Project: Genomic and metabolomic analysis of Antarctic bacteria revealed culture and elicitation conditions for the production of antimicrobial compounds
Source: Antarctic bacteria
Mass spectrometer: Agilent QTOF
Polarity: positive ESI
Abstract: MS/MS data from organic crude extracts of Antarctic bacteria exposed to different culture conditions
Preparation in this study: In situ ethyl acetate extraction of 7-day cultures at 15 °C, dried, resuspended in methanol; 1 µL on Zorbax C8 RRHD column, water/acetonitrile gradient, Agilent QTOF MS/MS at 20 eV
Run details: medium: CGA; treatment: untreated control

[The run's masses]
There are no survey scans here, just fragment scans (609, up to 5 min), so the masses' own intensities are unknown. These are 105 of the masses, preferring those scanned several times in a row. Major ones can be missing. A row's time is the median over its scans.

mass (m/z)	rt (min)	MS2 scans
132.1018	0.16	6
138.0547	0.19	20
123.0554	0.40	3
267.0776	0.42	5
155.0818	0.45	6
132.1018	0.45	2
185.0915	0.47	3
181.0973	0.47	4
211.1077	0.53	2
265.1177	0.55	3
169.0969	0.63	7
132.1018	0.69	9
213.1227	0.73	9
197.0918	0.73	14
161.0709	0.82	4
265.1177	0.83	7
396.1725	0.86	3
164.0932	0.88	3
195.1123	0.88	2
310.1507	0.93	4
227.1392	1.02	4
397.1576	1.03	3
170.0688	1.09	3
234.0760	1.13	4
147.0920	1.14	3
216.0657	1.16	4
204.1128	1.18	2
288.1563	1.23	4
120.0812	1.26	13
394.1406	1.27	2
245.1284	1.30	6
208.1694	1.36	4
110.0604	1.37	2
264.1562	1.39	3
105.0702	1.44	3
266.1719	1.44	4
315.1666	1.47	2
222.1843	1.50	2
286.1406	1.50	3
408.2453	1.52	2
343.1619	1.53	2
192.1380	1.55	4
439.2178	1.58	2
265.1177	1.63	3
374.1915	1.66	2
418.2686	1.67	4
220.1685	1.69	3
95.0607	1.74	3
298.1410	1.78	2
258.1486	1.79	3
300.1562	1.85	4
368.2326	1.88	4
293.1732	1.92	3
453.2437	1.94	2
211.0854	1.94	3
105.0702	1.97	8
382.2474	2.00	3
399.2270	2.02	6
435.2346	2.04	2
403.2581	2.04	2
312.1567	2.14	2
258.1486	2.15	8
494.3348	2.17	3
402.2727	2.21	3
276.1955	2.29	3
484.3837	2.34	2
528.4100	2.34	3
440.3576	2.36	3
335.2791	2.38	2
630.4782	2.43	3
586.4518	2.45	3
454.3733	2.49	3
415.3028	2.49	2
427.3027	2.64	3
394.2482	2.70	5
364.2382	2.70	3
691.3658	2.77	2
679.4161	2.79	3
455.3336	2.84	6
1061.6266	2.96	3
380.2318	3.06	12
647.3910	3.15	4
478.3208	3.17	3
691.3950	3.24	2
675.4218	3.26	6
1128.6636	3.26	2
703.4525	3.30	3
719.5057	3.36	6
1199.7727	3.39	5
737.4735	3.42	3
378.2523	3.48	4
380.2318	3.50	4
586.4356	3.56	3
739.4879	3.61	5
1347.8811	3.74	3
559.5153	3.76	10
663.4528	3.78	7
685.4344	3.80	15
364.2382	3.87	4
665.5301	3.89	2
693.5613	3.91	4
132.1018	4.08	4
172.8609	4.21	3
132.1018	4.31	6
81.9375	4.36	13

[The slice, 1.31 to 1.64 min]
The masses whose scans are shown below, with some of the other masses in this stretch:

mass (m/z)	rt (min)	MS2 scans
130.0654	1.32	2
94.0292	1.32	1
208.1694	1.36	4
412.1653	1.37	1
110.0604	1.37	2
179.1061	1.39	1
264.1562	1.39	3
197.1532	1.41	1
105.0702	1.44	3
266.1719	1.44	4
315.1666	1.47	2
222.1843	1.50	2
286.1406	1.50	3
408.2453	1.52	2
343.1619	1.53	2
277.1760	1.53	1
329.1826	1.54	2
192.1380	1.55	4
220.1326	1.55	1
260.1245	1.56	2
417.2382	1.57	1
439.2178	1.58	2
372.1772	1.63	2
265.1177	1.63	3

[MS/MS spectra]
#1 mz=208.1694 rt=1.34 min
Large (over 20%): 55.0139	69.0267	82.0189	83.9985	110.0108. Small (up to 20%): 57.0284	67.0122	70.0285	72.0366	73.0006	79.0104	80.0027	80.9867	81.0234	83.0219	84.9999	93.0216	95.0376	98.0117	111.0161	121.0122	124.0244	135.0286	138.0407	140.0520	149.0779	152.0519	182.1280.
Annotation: Tentative composition C13H22NO+. A better scan would help confirm this. Much of the strong signal is not assigned to this ion.

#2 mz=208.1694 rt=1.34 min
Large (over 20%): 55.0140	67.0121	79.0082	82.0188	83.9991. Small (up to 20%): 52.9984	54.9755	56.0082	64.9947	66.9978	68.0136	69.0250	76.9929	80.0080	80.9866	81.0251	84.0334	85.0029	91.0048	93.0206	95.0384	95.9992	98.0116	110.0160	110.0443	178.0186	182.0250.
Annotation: Tentative composition C13H22NO+. A better scan would help confirm this. Much of the strong signal is not assigned to this ion.

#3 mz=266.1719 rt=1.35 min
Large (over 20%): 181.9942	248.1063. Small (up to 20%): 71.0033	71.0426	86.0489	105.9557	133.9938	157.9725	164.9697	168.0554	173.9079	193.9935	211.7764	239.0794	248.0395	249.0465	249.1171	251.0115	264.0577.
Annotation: Tentative composition C15H24NO3+. A better scan would help confirm this.

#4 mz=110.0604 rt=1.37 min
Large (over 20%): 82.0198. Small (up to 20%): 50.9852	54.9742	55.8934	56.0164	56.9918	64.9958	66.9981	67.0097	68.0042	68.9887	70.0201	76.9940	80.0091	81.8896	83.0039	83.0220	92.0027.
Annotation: Tentative composition C6H8NO+. A better scan would help confirm this. Much of the strong signal is not assigned to this ion.

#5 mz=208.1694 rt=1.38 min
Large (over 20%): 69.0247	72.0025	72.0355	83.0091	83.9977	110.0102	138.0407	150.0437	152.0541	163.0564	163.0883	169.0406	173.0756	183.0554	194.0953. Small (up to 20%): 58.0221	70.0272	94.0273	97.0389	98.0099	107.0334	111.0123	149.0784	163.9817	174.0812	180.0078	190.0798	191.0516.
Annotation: Tentative composition C13H22NO+. A better scan would help confirm this. Much of the strong signal is not assigned to this ion.

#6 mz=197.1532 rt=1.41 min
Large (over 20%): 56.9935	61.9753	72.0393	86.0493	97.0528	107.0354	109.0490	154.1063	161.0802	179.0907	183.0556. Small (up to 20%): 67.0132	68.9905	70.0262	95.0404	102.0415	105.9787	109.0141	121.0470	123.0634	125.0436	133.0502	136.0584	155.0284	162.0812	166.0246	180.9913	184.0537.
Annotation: Tentative composition C12H21O2+. A better scan would help confirm this. Much of the strong signal is not assigned to this ion.

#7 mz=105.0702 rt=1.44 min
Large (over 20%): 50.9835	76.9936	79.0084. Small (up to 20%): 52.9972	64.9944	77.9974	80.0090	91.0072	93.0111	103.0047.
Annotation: Ion formula C8H9+; adduct and structure open. A better scan would help confirm this. Much of the strong signal is not assigned to this ion.

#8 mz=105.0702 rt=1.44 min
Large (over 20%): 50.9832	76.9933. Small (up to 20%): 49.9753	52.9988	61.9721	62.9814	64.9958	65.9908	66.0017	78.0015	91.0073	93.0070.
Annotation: Ion formula C8H9+; adduct and structure open. A better scan would help confirm this. Much of the strong signal is not assigned to this ion.

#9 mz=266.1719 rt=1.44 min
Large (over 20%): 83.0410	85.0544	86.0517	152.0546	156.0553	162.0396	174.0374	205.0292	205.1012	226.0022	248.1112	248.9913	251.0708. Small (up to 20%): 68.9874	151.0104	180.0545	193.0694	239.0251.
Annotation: Tentative composition C15H24NO3+. A better scan would help confirm this.

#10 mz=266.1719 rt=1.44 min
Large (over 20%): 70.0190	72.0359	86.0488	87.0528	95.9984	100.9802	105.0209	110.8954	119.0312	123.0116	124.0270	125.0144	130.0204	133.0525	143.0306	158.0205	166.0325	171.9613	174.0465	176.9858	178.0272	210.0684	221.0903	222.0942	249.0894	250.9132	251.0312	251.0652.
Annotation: Tentative composition C15H24NO3+. A better scan would help confirm this. Much of the strong signal is not assigned to this ion.

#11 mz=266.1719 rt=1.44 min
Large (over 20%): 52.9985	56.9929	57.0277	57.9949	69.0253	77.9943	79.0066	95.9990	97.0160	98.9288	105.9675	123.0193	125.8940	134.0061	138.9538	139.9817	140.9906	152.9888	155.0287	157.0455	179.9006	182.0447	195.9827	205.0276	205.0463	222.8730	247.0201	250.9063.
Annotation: Tentative composition C15H24NO3+. A better scan would help confirm this. Much of the strong signal is not assigned to this ion.

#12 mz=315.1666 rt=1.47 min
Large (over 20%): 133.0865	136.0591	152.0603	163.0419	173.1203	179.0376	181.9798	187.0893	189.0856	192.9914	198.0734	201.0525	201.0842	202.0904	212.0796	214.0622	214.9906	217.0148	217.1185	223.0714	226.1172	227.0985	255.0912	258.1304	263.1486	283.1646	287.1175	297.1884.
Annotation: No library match. Formula: undetermined.

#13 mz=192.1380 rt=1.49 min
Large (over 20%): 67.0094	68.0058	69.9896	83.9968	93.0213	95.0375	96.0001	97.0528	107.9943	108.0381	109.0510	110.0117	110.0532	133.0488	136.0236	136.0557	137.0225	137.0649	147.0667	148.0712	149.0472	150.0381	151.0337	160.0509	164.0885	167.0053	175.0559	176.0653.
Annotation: Tentative composition C12H18NO+. Much of the strong signal is not assigned to this ion.

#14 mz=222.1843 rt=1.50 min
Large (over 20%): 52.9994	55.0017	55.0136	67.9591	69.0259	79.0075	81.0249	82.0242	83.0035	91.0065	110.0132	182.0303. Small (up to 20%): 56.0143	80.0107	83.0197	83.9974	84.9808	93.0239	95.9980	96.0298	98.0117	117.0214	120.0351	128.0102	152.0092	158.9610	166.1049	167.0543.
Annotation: Tentative composition C14H24NO+. Much of the strong signal is not assigned to this ion.

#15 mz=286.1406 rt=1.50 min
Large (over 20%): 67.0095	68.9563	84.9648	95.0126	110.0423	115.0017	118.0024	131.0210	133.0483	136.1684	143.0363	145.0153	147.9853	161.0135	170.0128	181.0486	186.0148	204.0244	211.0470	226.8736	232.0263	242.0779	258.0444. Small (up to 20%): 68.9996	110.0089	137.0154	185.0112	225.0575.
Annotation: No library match. Formula: undetermined. Low-mass fragments fit 115.0017 C4H3O4+, 95.0126 C5H3O2+.

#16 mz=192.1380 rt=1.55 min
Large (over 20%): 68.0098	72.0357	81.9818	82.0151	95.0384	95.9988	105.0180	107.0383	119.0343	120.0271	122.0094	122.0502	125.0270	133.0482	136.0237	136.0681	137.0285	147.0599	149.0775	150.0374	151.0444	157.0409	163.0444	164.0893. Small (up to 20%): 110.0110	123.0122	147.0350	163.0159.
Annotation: Tentative composition C12H18NO+. A better scan would help confirm this. Much of the strong signal is not assigned to this ion.

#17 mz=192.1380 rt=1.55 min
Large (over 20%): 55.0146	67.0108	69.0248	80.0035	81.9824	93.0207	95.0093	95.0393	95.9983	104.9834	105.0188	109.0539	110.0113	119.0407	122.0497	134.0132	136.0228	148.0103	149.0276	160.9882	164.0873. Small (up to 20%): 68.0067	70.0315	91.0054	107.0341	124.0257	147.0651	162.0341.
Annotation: Tentative composition C12H18NO+. Much of the strong signal is not assigned to this ion.

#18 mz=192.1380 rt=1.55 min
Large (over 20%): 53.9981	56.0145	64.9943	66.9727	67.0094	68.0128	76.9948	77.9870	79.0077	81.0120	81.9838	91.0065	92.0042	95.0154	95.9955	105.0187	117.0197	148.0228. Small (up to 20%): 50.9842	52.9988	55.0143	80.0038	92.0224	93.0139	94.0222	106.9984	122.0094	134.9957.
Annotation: Tentative composition C12H18NO+. A better scan would help confirm this. Much of the strong signal is not assigned to this ion.

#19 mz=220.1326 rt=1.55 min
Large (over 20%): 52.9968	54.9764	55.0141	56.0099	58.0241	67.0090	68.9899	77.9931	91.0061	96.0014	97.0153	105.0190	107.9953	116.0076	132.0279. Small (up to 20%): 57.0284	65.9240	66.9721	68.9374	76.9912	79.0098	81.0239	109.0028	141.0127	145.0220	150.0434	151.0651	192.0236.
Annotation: Tentative composition C13H18NO2+. Much of the strong signal is not assigned to this ion.

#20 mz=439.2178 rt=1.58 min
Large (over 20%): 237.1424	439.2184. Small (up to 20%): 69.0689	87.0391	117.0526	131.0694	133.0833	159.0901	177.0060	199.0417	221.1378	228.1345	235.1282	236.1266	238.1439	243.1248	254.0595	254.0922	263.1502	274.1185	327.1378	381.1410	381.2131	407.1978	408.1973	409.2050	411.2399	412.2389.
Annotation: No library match. Formula: undetermined. Mass differences fit CH2O to 409.2050. Low-mass fragments fit 117.0526 C5H9O3+, 69.0689 C5H9+.

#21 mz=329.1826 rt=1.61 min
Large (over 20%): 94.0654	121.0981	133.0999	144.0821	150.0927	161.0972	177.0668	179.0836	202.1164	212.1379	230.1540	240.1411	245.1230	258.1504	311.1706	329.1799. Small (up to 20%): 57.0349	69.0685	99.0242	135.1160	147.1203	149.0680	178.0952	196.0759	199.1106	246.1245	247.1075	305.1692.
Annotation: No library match. Formula: undetermined. Mass differences fit H2O to 311.1706. Low-mass fragments fit 94.0654 C6H8N+, 69.0685 C5H9+, 57.0349 C3H5O+.

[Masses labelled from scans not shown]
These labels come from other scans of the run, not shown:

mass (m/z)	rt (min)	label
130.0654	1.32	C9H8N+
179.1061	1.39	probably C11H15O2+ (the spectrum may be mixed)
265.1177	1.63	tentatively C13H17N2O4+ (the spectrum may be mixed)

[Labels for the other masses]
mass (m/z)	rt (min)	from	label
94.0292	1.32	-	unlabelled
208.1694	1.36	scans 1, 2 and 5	tentatively C13H22NO+ (the spectrum may be mixed)
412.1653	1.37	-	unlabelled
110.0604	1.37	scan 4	tentatively C6H8NO+ (the spectrum may be mixed)
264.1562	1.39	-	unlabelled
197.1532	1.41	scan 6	tentatively C12H21O2+ (the spectrum may be mixed)
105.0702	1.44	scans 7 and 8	probably C8H9+ (the spectrum may be mixed)
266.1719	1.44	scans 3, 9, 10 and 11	tentatively C15H24NO3+
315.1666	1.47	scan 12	unlabelled
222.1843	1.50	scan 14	tentatively C14H24NO+ (the spectrum may be mixed)
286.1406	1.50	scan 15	unlabelled
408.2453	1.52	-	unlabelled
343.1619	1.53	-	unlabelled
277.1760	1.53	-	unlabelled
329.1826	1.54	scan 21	unlabelled
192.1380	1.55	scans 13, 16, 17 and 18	tentatively C12H18NO+ (the spectrum may be mixed)
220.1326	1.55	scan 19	tentatively C13H18NO2+ (the spectrum may be mixed)
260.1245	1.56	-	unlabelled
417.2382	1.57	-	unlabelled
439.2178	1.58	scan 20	unlabelled
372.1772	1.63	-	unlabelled